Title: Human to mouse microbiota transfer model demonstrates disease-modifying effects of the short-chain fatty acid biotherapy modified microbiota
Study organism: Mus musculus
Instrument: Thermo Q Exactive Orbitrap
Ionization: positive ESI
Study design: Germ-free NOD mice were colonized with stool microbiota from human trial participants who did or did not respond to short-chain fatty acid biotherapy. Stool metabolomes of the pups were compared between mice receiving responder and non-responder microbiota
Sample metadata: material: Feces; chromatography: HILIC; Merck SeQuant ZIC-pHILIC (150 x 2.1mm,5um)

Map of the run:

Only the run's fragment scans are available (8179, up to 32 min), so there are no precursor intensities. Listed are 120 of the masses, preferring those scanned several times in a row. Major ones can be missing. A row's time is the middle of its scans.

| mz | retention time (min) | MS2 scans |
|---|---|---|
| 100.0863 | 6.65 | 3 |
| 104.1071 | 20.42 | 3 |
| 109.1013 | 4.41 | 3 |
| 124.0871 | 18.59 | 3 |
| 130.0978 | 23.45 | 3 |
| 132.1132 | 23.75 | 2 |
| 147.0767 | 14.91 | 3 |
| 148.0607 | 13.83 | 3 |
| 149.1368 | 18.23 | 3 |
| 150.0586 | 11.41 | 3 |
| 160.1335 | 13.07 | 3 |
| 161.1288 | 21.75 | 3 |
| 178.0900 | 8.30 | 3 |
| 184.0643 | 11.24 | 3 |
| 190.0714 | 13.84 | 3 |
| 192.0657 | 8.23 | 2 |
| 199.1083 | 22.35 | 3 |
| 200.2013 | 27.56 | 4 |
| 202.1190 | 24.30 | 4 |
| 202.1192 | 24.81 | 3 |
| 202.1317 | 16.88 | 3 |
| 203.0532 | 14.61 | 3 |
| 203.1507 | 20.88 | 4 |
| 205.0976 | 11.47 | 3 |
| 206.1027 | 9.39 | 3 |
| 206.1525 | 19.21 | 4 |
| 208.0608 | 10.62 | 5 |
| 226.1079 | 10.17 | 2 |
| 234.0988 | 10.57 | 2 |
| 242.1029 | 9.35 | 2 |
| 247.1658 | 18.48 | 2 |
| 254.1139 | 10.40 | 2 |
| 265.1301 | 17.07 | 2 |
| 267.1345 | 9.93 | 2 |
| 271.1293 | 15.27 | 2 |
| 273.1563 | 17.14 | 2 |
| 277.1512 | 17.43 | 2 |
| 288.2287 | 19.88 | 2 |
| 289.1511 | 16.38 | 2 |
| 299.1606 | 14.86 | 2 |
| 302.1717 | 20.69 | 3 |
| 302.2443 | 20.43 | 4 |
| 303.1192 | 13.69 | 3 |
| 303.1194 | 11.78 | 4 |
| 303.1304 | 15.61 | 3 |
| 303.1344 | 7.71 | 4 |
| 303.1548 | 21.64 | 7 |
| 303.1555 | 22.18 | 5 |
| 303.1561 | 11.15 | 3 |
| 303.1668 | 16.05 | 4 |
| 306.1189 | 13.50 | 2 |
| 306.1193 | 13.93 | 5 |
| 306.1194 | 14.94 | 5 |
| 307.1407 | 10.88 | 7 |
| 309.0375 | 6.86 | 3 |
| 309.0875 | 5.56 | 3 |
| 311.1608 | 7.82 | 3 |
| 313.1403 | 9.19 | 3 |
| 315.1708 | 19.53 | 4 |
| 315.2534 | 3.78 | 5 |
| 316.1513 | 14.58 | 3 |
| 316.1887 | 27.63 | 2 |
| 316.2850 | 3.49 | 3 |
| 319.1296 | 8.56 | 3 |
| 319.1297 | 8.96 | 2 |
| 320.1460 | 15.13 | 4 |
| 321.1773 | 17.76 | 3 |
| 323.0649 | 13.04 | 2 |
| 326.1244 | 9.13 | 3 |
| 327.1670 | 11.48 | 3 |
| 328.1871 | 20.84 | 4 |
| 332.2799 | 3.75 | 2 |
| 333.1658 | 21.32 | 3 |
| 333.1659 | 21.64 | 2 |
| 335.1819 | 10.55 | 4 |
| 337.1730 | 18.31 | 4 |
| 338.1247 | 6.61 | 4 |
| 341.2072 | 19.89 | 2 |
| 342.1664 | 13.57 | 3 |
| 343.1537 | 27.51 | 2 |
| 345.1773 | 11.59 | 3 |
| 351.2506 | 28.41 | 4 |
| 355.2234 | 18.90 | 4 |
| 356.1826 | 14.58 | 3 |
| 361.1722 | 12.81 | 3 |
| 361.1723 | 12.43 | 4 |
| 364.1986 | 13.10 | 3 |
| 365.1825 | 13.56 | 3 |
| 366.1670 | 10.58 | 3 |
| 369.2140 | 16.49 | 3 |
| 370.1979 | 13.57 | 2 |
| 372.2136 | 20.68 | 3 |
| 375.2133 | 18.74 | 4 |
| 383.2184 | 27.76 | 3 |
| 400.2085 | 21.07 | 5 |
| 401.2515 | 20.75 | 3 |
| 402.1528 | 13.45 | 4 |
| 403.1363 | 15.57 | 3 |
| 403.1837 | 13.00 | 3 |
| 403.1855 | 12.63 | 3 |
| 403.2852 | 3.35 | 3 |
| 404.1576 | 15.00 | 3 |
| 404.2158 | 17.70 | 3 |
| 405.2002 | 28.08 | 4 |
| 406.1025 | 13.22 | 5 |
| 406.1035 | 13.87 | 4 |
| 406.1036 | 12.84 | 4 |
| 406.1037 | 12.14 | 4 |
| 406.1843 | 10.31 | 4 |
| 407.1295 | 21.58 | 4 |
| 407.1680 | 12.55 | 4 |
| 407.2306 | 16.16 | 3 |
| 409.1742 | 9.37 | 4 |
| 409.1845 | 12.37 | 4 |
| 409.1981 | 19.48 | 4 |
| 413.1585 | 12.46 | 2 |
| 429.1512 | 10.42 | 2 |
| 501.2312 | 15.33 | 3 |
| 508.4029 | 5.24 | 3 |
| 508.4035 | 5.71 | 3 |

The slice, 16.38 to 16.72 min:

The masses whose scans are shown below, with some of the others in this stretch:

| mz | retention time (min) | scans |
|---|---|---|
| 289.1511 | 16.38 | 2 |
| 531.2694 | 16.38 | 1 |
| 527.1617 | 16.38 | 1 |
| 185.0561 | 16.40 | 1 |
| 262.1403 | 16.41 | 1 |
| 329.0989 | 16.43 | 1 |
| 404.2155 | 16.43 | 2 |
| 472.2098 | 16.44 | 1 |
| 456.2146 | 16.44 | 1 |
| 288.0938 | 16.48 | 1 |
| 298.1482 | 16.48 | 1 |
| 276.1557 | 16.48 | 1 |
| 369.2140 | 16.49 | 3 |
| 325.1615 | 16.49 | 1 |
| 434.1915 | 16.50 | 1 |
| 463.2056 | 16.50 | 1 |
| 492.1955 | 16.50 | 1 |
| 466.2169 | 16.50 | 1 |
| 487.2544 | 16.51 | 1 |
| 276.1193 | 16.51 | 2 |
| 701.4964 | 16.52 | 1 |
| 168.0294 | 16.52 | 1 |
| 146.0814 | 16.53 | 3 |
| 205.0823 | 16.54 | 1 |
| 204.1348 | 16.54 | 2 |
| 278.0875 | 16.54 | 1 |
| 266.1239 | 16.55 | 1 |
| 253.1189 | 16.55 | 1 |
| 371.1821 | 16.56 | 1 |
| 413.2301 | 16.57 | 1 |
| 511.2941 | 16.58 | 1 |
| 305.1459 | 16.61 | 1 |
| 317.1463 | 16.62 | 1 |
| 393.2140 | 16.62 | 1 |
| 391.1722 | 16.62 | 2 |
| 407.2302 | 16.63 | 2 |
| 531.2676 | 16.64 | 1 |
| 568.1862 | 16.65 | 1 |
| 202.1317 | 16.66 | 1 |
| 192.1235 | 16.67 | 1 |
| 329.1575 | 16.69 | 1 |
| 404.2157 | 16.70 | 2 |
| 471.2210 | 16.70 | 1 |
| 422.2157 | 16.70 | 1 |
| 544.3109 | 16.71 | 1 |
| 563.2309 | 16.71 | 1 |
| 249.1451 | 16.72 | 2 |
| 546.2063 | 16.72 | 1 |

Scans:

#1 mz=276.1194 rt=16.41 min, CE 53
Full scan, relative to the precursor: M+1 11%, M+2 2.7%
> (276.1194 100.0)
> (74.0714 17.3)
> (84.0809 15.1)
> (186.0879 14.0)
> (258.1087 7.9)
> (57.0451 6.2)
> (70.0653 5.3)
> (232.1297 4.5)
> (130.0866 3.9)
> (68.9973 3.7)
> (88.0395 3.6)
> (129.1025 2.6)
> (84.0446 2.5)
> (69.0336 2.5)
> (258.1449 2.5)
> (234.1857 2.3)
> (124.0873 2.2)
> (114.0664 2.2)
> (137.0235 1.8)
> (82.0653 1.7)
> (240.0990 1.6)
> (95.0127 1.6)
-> Composition C10H18N3O6+; not identified further. Estimated probability 0.94.
Peaks: m/z 57.0451 C2H5N2+ | m/z 68.9973 C3HO2+ | m/z 69.0336 C4H5O+ | m/z 70.0653 C4H8N+ | m/z 82.0653 C5H8N+ | m/z 84.0446 C4H6NO+ | m/z 84.0809 C5H10N+ | m/z 88.0395 C3H6NO2+ | m/z 95.0127 C5H3O2+ | m/z 114.0664 C4H8N3O+ | m/z 124.0873 C6H10N3+ | m/z 129.1025 C6H13N2O+ | m/z 130.0866 C6H12NO2+ | m/z 137.0235 C7H5O3+ | m/z 186.0879 C7H12N3O3+ loss of C3H6O3 | m/z 232.1297 C9H18N3O4+ loss of CO2 | m/z 240.0990 C10H14N3O4+ loss of 2 H2O | m/z 258.1087 C10H16N3O5+ loss of H2O | m/z 276.1194 C10H18N3O6+ (precursor)

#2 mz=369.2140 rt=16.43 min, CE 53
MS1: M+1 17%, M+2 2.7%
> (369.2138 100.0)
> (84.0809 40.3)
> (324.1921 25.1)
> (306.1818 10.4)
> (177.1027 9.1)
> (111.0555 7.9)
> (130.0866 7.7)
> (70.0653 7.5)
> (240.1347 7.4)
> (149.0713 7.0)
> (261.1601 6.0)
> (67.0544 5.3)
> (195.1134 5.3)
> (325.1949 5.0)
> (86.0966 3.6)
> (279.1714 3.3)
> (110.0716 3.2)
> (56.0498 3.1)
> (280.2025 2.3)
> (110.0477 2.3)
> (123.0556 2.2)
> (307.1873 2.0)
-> Best ion formula, uncertain: C17H29N4O5+. Estimated probability 0.76.
Peaks: m/z 56.0498 C3H6N+ | m/z 67.0544 C5H7+ | m/z 70.0653 C4H8N+ | m/z 84.0809 C5H10N+ | m/z 86.0966 C5H12N+ | m/z 110.0716 C5H8N3+ | m/z 111.0555 C5H7N2O+ | m/z 123.0556 C6H7N2O+ | m/z 130.0866 C6H12NO2+ | m/z 149.0713 C8H9N2O+ | m/z 177.1027 C10H13N2O+ | m/z 195.1134 C10H15N2O2+ | m/z 240.1347 C11H18N3O3+ | m/z 261.1601 C15H21N2O2+ | m/z 279.1714 C15H23N2O3+ loss of C2H6N2O2 | m/z 280.2025 C15H26N3O2+ loss of C2H3NO3 | m/z 306.1818 C16H24N3O3+ loss of CH5NO2 | m/z 324.1921 C16H26N3O4+ loss of CH3NO | m/z 369.2138 C17H29N4O5+ (precursor)

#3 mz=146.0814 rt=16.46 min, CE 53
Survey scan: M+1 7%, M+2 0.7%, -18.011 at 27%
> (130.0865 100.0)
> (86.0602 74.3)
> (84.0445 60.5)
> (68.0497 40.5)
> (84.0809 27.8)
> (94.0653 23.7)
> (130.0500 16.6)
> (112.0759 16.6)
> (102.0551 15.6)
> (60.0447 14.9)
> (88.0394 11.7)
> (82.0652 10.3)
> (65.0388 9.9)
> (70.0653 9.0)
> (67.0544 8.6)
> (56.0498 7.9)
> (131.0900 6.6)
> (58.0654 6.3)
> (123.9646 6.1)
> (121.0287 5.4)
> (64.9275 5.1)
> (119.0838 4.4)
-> Likely formula C6H11NO3 ([M+H]+, ion C6H12NO3+). Estimated probability 0.82.
Peaks: m/z 56.0498 C3H6N+ loss of C3H6O3 | m/z 58.0654 C3H8N+ loss of C3H4O3 | m/z 60.0447 C2H6NO+ loss of C4H6O2 | m/z 65.0388 C5H5+ | m/z 67.0544 C5H7+ loss of CH5NO3 | m/z 68.0497 C4H6N+ loss of C2H6O3 | m/z 70.0653 C4H8N+ loss of C2H4O3 | m/z 82.0652 C5H8N+ loss of CH2O2 + H2O | m/z 84.0445 C4H6NO+ loss of C2H6O2 | m/z 84.0809 C5H10N+ loss of CH2O3 | m/z 86.0602 C4H8NO+ loss of C2H4O2 | m/z 88.0394 C3H6NO2+ loss of C3H6O | m/z 102.0551 C4H8NO2+ loss of C2H4O | m/z 130.0500 C5H8NO3+ loss of CH4

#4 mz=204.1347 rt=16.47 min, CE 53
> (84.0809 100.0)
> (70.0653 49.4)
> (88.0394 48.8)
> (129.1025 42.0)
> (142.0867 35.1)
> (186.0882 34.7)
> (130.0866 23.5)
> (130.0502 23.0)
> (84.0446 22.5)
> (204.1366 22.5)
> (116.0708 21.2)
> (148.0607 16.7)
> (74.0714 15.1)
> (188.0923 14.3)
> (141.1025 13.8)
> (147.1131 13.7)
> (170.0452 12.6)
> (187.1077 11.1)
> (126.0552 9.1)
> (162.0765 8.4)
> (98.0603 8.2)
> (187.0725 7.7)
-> Likely formula C8H17N3O3 ([M+H]+, ion C8H18N3O3+). Estimated probability 0.91.
Possible structures for C8H17N3O3 [M+H]+ (probability): GK dipeptide, NCCCCC(NC(=O)CN)C(=O)O (0.44) | other (0.56)
Peaks: m/z 70.0653 C4H8N+ | m/z 84.0446 C4H6NO+ | m/z 84.0809 C5H10N+ | m/z 88.0394 C3H6NO2+ | m/z 98.0603 C5H8NO+ | m/z 116.0708 C5H10NO2+ loss of C3H8N2O | m/z 126.0552 C6H8NO2+ | m/z 129.1025 C6H13N2O+ loss of C2H5NO2 | m/z 130.0502 C5H8NO3+ loss of C3H10N2 | m/z 130.0866 C6H12NO2+ loss of C2H6N2O | m/z 141.1025 C7H13N2O+ loss of CH5NO2 | m/z 142.0867 C7H12NO2+ loss of CH6N2O | m/z 147.1131 C6H15N2O2+ loss of C2H3NO | m/z 187.1077 C8H15N2O3+ loss of NH3 | m/z 204.1366 C8H18N3O3+ (precursor)

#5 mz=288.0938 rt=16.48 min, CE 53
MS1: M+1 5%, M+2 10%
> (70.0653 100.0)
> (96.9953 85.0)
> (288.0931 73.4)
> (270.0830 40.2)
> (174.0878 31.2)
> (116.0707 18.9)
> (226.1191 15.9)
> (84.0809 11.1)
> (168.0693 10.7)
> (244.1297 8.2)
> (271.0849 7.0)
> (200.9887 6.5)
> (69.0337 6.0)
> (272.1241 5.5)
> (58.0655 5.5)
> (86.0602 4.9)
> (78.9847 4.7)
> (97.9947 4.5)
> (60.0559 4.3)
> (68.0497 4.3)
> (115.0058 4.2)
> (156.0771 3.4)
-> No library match. No formula scored well. Neutral losses: H2O to 270.0830. Fragments with one fitting formula: 174.0878 C6H12N3O3+, 116.0707 C5H10NO2+, 84.0809 C5H10N+, 70.0653 C4H8N+, 69.0337 C4H5O+, 58.0655 C3H8N+. Often a marker: 70.0653 (proline immonium); isomers are possible.

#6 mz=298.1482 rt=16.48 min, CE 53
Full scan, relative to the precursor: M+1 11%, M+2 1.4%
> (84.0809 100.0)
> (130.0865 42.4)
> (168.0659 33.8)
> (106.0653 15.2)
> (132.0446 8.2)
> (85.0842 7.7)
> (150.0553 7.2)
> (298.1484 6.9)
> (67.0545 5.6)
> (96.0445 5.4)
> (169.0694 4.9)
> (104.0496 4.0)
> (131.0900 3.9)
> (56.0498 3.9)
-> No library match. Ranked ion formulas (unconfirmed): C15H24NO3S+ 0.19. Fragments with one fitting formula: 168.0659 C8H10NO3+, 130.0865 C6H12NO2+, 106.0653 C7H8N+, 96.0445 C5H6NO+, 84.0809 C5H10N+, 67.0545 C5H7+. Often a marker: 84.0809 (lysine or pipecolate immonium); isomers are possible.

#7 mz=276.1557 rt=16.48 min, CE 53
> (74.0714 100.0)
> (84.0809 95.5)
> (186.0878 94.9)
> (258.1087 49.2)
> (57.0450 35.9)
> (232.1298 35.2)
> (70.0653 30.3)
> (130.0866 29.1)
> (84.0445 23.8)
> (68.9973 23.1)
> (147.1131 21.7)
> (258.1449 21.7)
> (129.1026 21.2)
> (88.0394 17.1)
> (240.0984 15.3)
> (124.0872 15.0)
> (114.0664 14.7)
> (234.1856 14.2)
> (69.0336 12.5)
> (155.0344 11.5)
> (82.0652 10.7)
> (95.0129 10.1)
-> Best ion formula, uncertain: C11H22N3O5+. Estimated probability 0.74. Likely class: Carboxylic acids and derivatives. The spectrum may be mixed.
Possible structures for C11H21N3O5 [M+H]+ (probability): gamma-Glutamyllysine, NCCCCC(NC(=O)CCC(N)C(=O)O)C(=O)O (0.19) | lysylglutamic acid, NCCCCC(N)C(=O)NC(CCC(=O)O)C(=O)O (0.12) | NC(CCCCNC(=O)CCC(N)C(=O)O)C(=O)O (0.08) | H-Glu-Lys-OH, NCCCCC(NC(=O)C(N)CCC(=O)O)C(=O)O (0.05) | other (0.56)
Peaks: m/z 57.0450 C2H5N2+ | m/z 68.9973 C3HO2+ | m/z 69.0336 C4H5O+ | m/z 70.0653 C4H8N+ | m/z 82.0652 C5H8N+ | m/z 84.0445 C4H6NO+ | m/z 84.0809 C5H10N+ | m/z 88.0394 C3H6NO2+ | m/z 95.0129 C5H3O2+ | m/z 114.0664 C4H8N3O+ | m/z 124.0872 C6H10N3+ | m/z 129.1026 C6H13N2O+ | m/z 130.0866 C6H12NO2+ | m/z 147.1131 C6H15N2O2+ | m/z 186.0878 C7H12N3O3+ loss of C4H10O2 | m/z 232.1298 C9H18N3O4+ loss of C2H4O | m/z 258.1449 C11H20N3O4+ loss of H2O

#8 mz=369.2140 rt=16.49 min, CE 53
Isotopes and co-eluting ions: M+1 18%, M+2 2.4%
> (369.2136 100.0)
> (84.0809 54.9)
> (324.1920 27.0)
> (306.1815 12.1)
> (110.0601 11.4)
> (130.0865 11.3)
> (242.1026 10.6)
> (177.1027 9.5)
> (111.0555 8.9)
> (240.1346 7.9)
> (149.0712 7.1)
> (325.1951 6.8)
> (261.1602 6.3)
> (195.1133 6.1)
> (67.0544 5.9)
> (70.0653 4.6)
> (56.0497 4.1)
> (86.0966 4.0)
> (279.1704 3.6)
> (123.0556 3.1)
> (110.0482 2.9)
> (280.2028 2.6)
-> Best ion formula, uncertain: C17H29N4O5+. Estimated probability 0.76.
Peaks: m/z 56.0497 C3H6N+ | m/z 67.0544 C5H7+ | m/z 70.0653 C4H8N+ | m/z 84.0809 C5H10N+ | m/z 86.0966 C5H12N+ | m/z 110.0601 C6H8NO+ | m/z 111.0555 C5H7N2O+ | m/z 123.0556 C6H7N2O+ | m/z 130.0865 C6H12NO2+ | m/z 149.0712 C8H9N2O+ | m/z 177.1027 C10H13N2O+ | m/z 195.1133 C10H15N2O2+ | m/z 240.1346 C11H18N3O3+ | m/z 242.1026 C11H16NO5+ | m/z 261.1602 C15H21N2O2+ | m/z 279.1704 C15H23N2O3+ loss of C2H6N2O2 | m/z 280.2028 C15H26N3O2+ loss of C2H3NO3 | m/z 306.1815 C16H24N3O3+ loss of CH5NO2 | m/z 324.1920 C16H26N3O4+ loss of CH3NO | m/z 369.2136 C17H29N4O5+ (precursor)

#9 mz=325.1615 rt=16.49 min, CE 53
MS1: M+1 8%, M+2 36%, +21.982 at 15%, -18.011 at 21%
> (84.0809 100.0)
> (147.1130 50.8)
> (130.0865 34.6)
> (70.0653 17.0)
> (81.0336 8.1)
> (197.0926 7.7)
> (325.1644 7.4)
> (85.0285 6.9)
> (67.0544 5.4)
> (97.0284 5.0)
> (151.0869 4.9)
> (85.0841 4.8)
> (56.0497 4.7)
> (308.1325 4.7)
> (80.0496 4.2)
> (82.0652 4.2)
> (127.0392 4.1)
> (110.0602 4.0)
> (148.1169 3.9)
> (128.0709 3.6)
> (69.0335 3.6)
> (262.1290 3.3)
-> C12H25N2O8+ fits the precursor's mass; [M+H]+ of C12H24N2O8. Structure not assigned.
Peaks: m/z 56.0497 C3H6N+ | m/z 67.0544 C5H7+ | m/z 70.0653 C4H8N+ | m/z 80.0496 C5H6N+ | m/z 81.0336 C5H5O+ | m/z 82.0652 C5H8N+ | m/z 84.0809 C5H10N+ | m/z 85.0285 C4H5O2+ | m/z 97.0284 C5H5O2+ | m/z 110.0602 C6H8NO+ | m/z 127.0392 C6H7O3+ | m/z 130.0865 C6H12NO2+ | m/z 147.1130 C6H15N2O2+ | m/z 151.0869 C8H11N2O+ | m/z 197.0926 C9H13N2O3+ | m/z 325.1644 C12H25N2O8+ (precursor)

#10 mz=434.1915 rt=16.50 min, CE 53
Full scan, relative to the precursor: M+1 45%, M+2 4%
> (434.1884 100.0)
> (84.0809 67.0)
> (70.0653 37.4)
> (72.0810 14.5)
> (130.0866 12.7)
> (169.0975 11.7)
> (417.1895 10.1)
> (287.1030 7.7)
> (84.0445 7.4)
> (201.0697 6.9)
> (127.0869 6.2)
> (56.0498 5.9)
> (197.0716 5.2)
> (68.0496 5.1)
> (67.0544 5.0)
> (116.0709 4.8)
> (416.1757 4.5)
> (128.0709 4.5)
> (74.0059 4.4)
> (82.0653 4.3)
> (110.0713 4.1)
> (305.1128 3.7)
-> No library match. No formula scored well. Fragments with one fitting formula: 169.0975 C8H13N2O2+, 130.0866 C6H12NO2+, 128.0709 C6H10NO2+, 127.0869 C6H11N2O+, 116.0709 C5H10NO2+, 110.0713 C5H8N3+, 84.0809 C5H10N+, 84.0445 C4H6NO+, 82.0653 C5H8N+, 72.0810 C4H10N+, 70.0653 C4H8N+, 68.0496 C4H6N+, 67.0544 C5H7+, 56.0498 C3H6N+. Often a marker: 84.0809 (lysine or pipecolate immonium), 70.0653 (proline immonium); isomers are possible.

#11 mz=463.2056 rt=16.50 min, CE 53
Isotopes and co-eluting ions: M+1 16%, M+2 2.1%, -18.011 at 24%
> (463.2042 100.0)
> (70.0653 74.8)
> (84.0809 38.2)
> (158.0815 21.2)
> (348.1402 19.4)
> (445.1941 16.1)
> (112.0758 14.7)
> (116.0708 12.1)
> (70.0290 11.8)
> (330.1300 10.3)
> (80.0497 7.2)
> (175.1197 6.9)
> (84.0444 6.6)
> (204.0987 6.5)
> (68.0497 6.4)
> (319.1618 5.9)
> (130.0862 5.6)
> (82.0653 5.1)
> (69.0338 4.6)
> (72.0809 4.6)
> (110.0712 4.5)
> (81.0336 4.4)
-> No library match. Ranked ion formulas (unconfirmed): C18H31N4O10+ 0.25. Neutral losses: H2O to 445.1941. Fragments with one fitting formula: 158.0815 C7H12NO3+, 130.0862 C6H12NO2+, 116.0708 C5H10NO2+, 112.0758 C6H10NO+, 110.0712 C5H8N3+, 84.0809 C5H10N+, 84.0444 C4H6NO+, 82.0653 C5H8N+, 81.0336 C5H5O+, 80.0497 C5H6N+, 72.0809 C4H10N+, 70.0653 C4H8N+, 70.0290 C3H4NO+, 69.0338 C4H5O+, 68.0497 C4H6N+. Often a marker: 84.0809 (lysine or pipecolate immonium), 70.0653 (proline immonium); isomers are possible.

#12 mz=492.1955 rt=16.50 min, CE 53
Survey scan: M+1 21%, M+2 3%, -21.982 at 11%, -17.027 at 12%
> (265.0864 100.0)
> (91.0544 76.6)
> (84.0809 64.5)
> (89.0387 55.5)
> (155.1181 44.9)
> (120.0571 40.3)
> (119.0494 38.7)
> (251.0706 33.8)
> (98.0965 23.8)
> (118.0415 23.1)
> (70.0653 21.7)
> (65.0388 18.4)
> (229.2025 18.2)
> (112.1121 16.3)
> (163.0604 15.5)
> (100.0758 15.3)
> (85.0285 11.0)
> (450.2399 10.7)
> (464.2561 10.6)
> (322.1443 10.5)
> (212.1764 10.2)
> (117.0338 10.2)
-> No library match. Ranked ion formulas (unconfirmed): C18H30N5O11+ 0.12. Fragments with one fitting formula: 163.0604 C6H11O5+, 155.1181 C8H15N2O+, 112.1121 C7H14N+, 100.0758 C5H10NO+, 98.0965 C6H12N+, 91.0544 C7H7+, 89.0387 C7H5+, 85.0285 C4H5O2+, 84.0809 C5H10N+, 70.0653 C4H8N+, 65.0388 C5H5+. Often a marker: 163.0604 (hexose oxonium), 91.0544 (benzyl or tropylium), 84.0809 (lysine or pipecolate immonium); isomers are possible.

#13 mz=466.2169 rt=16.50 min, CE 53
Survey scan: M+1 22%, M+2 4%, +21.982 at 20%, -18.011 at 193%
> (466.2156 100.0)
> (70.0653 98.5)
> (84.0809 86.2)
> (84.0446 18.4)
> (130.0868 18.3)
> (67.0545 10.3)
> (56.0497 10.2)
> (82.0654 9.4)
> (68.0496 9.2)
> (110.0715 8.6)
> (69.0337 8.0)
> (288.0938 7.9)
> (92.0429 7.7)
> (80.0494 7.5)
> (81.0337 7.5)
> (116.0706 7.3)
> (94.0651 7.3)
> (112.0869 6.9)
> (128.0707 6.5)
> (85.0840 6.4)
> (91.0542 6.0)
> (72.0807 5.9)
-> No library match. Ranked ion formulas (unconfirmed): C26H32N3O3S+ 0.77. Top candidate: [M+H]+ of C26H31N3O3S. Under C26H32N3O3S+: peaks explained: 130.0868 C6H12NO2+, 128.0707 C6H10NO2+, 116.0706 C5H10NO2+, 112.0869 C5H10N3+, 110.0715 C5H8N3+, 94.0651 C6H8N+, 91.0542 C7H7+, 84.0809 C5H10N+, 84.0446 C4H6NO+, 82.0654 C5H8N+, 81.0337 C5H5O+, 80.0494 C5H6N+, 72.0807 C4H10N+, 70.0653 C4H8N+, 69.0337 C4H5O+, 68.0496 C4H6N+, 67.0545 C5H7+, 56.0497 C3H6N+.

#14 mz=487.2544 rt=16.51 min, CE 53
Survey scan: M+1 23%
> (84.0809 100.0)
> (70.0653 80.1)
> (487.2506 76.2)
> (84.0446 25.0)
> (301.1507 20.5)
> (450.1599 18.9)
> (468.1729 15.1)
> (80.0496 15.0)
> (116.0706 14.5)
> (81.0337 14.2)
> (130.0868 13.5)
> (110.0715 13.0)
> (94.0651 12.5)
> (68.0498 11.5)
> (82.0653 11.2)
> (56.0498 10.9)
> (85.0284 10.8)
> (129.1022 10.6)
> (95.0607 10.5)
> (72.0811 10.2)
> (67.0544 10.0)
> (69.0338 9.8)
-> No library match. No formula scored well. Fragments with one fitting formula: 130.0868 C6H12NO2+, 129.1022 C6H13N2O+, 116.0706 C5H10NO2+, 110.0715 C5H8N3+, 95.0607 C5H7N2+, 94.0651 C6H8N+, 85.0284 C4H5O2+, 84.0809 C5H10N+, 84.0446 C4H6NO+, 82.0653 C5H8N+, 81.0337 C5H5O+, 80.0496 C5H6N+, 72.0811 C4H10N+, 70.0653 C4H8N+, 69.0338 C4H5O+, 68.0498 C4H6N+, 67.0544 C5H7+, 56.0498 C3H6N+. Often a marker: 84.0809 (lysine or pipecolate immonium), 84.0446 (glutamate or glutamine fragment), 70.0653 (proline immonium); isomers are possible.

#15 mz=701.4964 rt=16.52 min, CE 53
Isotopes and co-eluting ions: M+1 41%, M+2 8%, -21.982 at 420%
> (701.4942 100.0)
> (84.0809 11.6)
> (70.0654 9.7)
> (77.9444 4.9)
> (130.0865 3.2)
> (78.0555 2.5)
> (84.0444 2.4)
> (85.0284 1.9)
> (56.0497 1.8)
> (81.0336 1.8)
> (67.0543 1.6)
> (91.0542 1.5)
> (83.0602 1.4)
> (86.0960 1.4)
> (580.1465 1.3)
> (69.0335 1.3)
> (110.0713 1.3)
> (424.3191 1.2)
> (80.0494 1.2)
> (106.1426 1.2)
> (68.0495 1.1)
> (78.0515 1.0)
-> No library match. No formula scored well. Fragments with one fitting formula: 130.0865 C6H12NO2+, 110.0713 C5H8N3+, 91.0542 C7H7+, 85.0284 C4H5O2+, 84.0809 C5H10N+, 84.0444 C4H6NO+, 83.0602 C4H7N2+, 81.0336 C5H5O+, 80.0494 C5H6N+, 78.0555 C2H8NO2+, 70.0654 C4H8N+, 69.0335 C4H5O+, 68.0495 C4H6N+, 67.0543 C5H7+, 56.0497 C3H6N+. Often a marker: 84.0809 (lysine or pipecolate immonium), 84.0444 (glutamate or glutamine fragment), 70.0654 (proline immonium); isomers are possible.

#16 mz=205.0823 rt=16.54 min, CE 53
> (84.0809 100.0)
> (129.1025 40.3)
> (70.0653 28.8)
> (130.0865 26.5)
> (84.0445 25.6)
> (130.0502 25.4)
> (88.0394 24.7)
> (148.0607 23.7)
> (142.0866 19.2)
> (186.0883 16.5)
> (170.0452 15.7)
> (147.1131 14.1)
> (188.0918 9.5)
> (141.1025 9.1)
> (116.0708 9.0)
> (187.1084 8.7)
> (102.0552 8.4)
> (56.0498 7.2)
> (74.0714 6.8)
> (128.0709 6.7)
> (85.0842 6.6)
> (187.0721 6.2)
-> [M+H]+ of C7H12N2O5; a weak lead is glycyl-glutamate, NCC(=O)NC(CCC(=O)O)C(=O)O or something close to it. Estimated probability 0.61. The spectrum may be mixed.
Peaks: m/z 56.0498 C3H6N+ | m/z 70.0653 C4H8N+ | m/z 84.0445 C4H6NO+ | m/z 84.0809 C5H10N+ | m/z 88.0394 C3H6NO2+ | m/z 102.0552 C4H8NO2+ | m/z 116.0708 C5H10NO2+ loss of C2H3NO3 | m/z 128.0709 C6H10NO2+ loss of CH3NO3 | m/z 130.0502 C5H8NO3+ loss of C2H5NO2 | m/z 130.0865 C6H12NO2+ loss of CHNO3 | m/z 148.0607 C5H10NO4+ loss of C2H3NO | m/z 170.0452 C7H8NO4+ loss of H2O + NH3 | m/z 187.0721 C7H11N2O4+ loss of H2O

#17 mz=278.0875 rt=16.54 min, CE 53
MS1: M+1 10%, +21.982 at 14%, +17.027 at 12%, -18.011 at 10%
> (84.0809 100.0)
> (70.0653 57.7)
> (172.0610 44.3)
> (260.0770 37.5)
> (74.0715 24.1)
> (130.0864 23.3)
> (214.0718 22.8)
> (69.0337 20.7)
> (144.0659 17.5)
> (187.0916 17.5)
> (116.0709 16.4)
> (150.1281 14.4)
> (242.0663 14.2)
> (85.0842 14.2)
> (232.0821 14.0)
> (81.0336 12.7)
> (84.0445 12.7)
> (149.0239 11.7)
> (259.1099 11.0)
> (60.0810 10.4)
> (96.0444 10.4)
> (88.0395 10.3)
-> Likely formula C10H15NO8 ([M+H]+, ion C10H16NO8+). Estimated probability 0.90.
Possible structures for C10H15NO8 [M+H]+ (probability): O=C(O)CCCC(NC(CC(=O)O)C(=O)O)C(=O)O (0.44) | other (0.56)
Peaks: m/z 60.0810 C3H10N+ | m/z 69.0337 C4H5O+ | m/z 70.0653 C4H8N+ | m/z 81.0336 C5H5O+ | m/z 84.0445 C4H6NO+ | m/z 84.0809 C5H10N+ | m/z 88.0395 C3H6NO2+ | m/z 96.0444 C5H6NO+ | m/z 116.0709 C5H10NO2+ | m/z 130.0864 C6H12NO2+ | m/z 144.0659 C6H10NO3+ | m/z 149.0239 C8H5O3+ | m/z 172.0610 C7H10NO4+ | m/z 214.0718 C9H12NO5+ loss of CH2O2 + H2O | m/z 232.0821 C9H14NO6+ loss of CH2O2 | m/z 242.0663 C10H12NO6+ loss of 2 H2O | m/z 260.0770 C10H14NO7+ loss of H2O

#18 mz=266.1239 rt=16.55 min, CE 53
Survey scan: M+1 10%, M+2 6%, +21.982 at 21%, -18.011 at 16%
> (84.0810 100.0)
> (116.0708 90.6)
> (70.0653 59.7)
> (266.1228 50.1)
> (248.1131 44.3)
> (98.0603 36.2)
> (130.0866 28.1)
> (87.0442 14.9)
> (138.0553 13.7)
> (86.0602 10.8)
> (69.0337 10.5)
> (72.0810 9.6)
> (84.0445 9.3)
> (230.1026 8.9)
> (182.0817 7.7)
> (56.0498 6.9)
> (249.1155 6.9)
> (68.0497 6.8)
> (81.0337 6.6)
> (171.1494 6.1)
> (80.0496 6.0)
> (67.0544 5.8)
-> Likely formula C10H19NO7 ([M+H]+, ion C10H20NO7+). Estimated probability 0.93.
Possible structures for C10H19NO7 [M+H]+ (probability): 1-[(3-carboxypropyl)amino]-1-deoxy-fructofuranose, O=C(O)CCCNCC1(O)OC(CO)C(O)C1O (0.14) | O=CC(NCCCC(=O)O)C(O)C(O)C(O)CO (in silico) (0.06) | O=C(O)CCCNCC(=O)C(O)C(O)C(O)CO (0.06) | other (0.74)
Peaks: m/z 56.0498 C3H6N+ | m/z 67.0544 C5H7+ | m/z 68.0497 C4H6N+ | m/z 69.0337 C4H5O+ | m/z 70.0653 C4H8N+ | m/z 72.0810 C4H10N+ | m/z 80.0496 C5H6N+ | m/z 81.0337 C5H5O+ | m/z 84.0445 C4H6NO+ | m/z 84.0810 C5H10N+ | m/z 86.0602 C4H8NO+ | m/z 87.0442 C4H7O2+ | m/z 98.0603 C5H8NO+ | m/z 116.0708 C5H10NO2+ | m/z 130.0866 C6H12NO2+ | m/z 138.0553 C7H8NO2+ | m/z 182.0817 C9H12NO3+ | m/z 230.1026 C10H16NO5+ loss of 2 H2O | m/z 248.1131 C10H18NO6+ loss of H2O | m/z 266.1228 C10H20NO7+ (precursor)

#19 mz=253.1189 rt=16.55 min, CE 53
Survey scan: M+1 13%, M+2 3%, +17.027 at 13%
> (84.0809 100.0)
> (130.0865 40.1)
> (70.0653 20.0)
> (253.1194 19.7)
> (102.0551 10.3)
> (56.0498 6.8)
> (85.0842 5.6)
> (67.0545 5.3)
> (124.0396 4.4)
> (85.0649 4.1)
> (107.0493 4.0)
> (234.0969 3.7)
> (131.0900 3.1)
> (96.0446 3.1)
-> Composition C12H17N2O4+; not identified further. Estimated probability 0.97.
Possible structures for C12H16N2O4 [M+H]+ (probability): NC(CCCC[n+]1cccc(C(=O)[O-])c1)C(=O)O (in silico) (0.17) | NC(CCCCNC1=CC(=O)C(=O)C=C1)C(=O)O (in silico) (0.04) | other (0.79)
Peaks: m/z 56.0498 C3H6N+ | m/z 67.0545 C5H7+ | m/z 70.0653 C4H8N+ | m/z 84.0809 C5H10N+ | m/z 85.0649 C5H9O+ | m/z 102.0551 C4H8NO2+ | m/z 124.0396 C6H6NO2+ | m/z 130.0865 C6H12NO2+ | m/z 253.1194 C12H17N2O4+ (precursor)

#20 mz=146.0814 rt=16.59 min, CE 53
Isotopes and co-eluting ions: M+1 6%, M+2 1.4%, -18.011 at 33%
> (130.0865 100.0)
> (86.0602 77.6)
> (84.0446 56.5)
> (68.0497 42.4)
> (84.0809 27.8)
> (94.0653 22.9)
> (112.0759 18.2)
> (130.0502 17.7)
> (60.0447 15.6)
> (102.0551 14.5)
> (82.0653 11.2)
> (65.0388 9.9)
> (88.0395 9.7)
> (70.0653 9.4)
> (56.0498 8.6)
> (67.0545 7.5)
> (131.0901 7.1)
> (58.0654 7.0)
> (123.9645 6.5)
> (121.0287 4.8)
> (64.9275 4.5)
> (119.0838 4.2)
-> Likely formula C6H11NO3 ([M+H]+, ion C6H12NO3+). Estimated probability 0.82.
Peaks: m/z 56.0498 C3H6N+ loss of C3H6O3 | m/z 58.0654 C3H8N+ loss of C3H4O3 | m/z 60.0447 C2H6NO+ loss of C4H6O2 | m/z 65.0388 C5H5+ | m/z 67.0545 C5H7+ loss of CH5NO3 | m/z 68.0497 C4H6N+ loss of C2H6O3 | m/z 70.0653 C4H8N+ loss of C2H4O3 | m/z 82.0653 C5H8N+ loss of CH2O2 + H2O | m/z 84.0446 C4H6NO+ loss of C2H6O2 | m/z 84.0809 C5H10N+ loss of CH2O3 | m/z 86.0602 C4H8NO+ loss of C2H4O2 | m/z 88.0395 C3H6NO2+ loss of C3H6O | m/z 102.0551 C4H8NO2+ loss of C2H4O | m/z 130.0502 C5H8NO3+ loss of CH4

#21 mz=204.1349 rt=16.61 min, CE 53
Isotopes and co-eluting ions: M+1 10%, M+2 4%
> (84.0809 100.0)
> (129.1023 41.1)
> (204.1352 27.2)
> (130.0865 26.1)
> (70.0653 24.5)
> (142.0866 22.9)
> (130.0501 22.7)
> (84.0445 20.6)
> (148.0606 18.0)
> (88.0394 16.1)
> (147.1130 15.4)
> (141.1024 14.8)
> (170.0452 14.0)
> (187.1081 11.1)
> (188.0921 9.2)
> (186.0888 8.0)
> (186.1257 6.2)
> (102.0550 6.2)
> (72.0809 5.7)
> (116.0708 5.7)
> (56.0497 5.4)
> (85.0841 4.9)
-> Likely formula C8H17N3O3 ([M+H]+, ion C8H18N3O3+). Estimated probability 0.90.
Peaks: m/z 56.0497 C3H6N+ | m/z 70.0653 C4H8N+ | m/z 72.0809 C4H10N+ | m/z 84.0445 C4H6NO+ | m/z 84.0809 C5H10N+ | m/z 88.0394 C3H6NO2+ | m/z 102.0550 C4H8NO2+ | m/z 116.0708 C5H10NO2+ loss of C3H8N2O | m/z 129.1023 C6H13N2O+ loss of C2H5NO2 | m/z 130.0501 C5H8NO3+ loss of C3H10N2 | m/z 130.0865 C6H12NO2+ loss of C2H6N2O | m/z 141.1024 C7H13N2O+ loss of CH5NO2 | m/z 142.0866 C7H12NO2+ loss of CH6N2O | m/z 147.1130 C6H15N2O2+ loss of C2H3NO | m/z 187.1081 C8H15N2O3+ loss of NH3 | m/z 204.1352 C8H18N3O3+ (precursor)

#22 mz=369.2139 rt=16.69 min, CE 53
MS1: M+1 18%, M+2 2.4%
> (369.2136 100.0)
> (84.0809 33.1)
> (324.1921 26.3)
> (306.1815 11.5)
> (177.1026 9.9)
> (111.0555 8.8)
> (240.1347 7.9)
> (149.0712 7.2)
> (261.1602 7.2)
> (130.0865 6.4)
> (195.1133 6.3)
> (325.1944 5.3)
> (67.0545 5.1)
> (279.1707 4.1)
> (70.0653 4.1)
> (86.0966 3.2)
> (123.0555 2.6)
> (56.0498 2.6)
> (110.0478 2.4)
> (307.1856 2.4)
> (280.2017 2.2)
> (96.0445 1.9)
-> Best ion formula, uncertain: C17H29N4O5+. Estimated probability 0.76.
Peaks: m/z 56.0498 C3H6N+ | m/z 67.0545 C5H7+ | m/z 70.0653 C4H8N+ | m/z 84.0809 C5H10N+ | m/z 86.0966 C5H12N+ | m/z 96.0445 C5H6NO+ | m/z 111.0555 C5H7N2O+ | m/z 123.0555 C6H7N2O+ | m/z 130.0865 C6H12NO2+ | m/z 149.0712 C8H9N2O+ | m/z 177.1026 C10H13N2O+ | m/z 195.1133 C10H15N2O2+ | m/z 240.1347 C11H18N3O3+ | m/z 261.1602 C15H21N2O2+ | m/z 279.1707 C15H23N2O3+ loss of C2H6N2O2 | m/z 280.2017 C15H26N3O2+ loss of C2H3NO3 | m/z 306.1815 C16H24N3O3+ loss of CH5NO2 | m/z 324.1921 C16H26N3O4+ loss of CH3NO | m/z 369.2136 C17H29N4O5+ (precursor)

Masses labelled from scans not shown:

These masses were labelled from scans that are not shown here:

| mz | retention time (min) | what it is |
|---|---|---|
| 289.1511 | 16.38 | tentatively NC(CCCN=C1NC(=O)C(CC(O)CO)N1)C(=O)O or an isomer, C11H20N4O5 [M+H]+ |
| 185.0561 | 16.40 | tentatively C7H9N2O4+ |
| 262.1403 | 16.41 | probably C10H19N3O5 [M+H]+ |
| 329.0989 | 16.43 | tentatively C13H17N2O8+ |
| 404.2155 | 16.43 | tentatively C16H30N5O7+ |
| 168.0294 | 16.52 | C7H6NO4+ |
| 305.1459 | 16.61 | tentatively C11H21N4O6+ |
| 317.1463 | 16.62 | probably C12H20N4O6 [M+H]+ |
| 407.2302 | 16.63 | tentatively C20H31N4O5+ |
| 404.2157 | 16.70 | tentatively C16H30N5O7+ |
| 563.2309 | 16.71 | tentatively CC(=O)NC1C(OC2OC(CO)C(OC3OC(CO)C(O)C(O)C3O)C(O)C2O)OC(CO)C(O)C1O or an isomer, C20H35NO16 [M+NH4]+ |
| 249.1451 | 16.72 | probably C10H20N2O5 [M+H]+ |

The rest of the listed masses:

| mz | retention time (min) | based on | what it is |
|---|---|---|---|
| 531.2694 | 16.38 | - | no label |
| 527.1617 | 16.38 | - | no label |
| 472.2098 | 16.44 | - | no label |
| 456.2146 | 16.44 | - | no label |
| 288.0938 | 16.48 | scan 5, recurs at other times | no label (perhaps background, or a peak's tail) |
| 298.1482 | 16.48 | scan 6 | no label |
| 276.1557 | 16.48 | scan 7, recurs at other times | tentatively C11H22N3O5+ (the spectrum may be mixed) (perhaps background, or a peak's tail) |
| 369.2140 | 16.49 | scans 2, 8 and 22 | tentatively C17H29N4O5+ |
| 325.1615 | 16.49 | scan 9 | probably C12H24N2O8 [M+H]+ |
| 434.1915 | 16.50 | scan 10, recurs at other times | no label (perhaps background, or a peak's tail) |
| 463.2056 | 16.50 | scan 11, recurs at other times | no label (perhaps background, or a peak's tail) |
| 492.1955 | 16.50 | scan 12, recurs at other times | no label (perhaps background, or a peak's tail) |
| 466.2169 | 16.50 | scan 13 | no label |
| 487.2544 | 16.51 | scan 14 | no label |
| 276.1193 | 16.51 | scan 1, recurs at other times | C10H18N3O6+ (perhaps background, or a peak's tail) |
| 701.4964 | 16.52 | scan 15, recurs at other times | no label (perhaps background, or a peak's tail) |
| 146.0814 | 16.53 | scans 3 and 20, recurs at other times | probably C6H11NO3 [M+H]+ (perhaps background, or a peak's tail) |
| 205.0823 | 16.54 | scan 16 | tentatively glycyl-glutamate or an isomer, C7H12N2O5 [M+H]+ (the spectrum may be mixed) |
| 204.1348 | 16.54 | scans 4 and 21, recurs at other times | probably C8H17N3O3 [M+H]+ (perhaps background, or a peak's tail) |
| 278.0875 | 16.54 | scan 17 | probably C10H15NO8 [M+H]+ |
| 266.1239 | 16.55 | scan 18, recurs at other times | probably C10H19NO7 [M+H]+ (perhaps background, or a peak's tail) |
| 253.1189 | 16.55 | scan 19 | C12H17N2O4+ |
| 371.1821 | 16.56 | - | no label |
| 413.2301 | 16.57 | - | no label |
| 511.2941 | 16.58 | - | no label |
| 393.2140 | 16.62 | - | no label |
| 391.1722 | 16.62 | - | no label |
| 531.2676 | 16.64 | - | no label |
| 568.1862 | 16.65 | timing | probably [M+Na]+ of the molecule that gives 563.2309 (C20H35NO16) |
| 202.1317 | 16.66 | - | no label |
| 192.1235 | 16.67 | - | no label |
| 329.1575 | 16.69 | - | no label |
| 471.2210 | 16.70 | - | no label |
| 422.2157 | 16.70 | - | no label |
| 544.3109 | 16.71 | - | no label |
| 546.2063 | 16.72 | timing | probably [M+H]+ of the molecule that gives 563.2309 (C20H35NO16) |

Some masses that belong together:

- At 16.71 min, 3 masses probably come from one molecule, tentatively CC(=O)NC1C(OC2OC(CO)C(OC3OC(CO)C(O)C(O)C3O)C(O)C2O)OC(CO)C(O)C1O or an isomer (C20H35NO16): 563.2309 [M+NH4]+, 546.2063 [M+H]+ and 568.1862 [M+Na]+.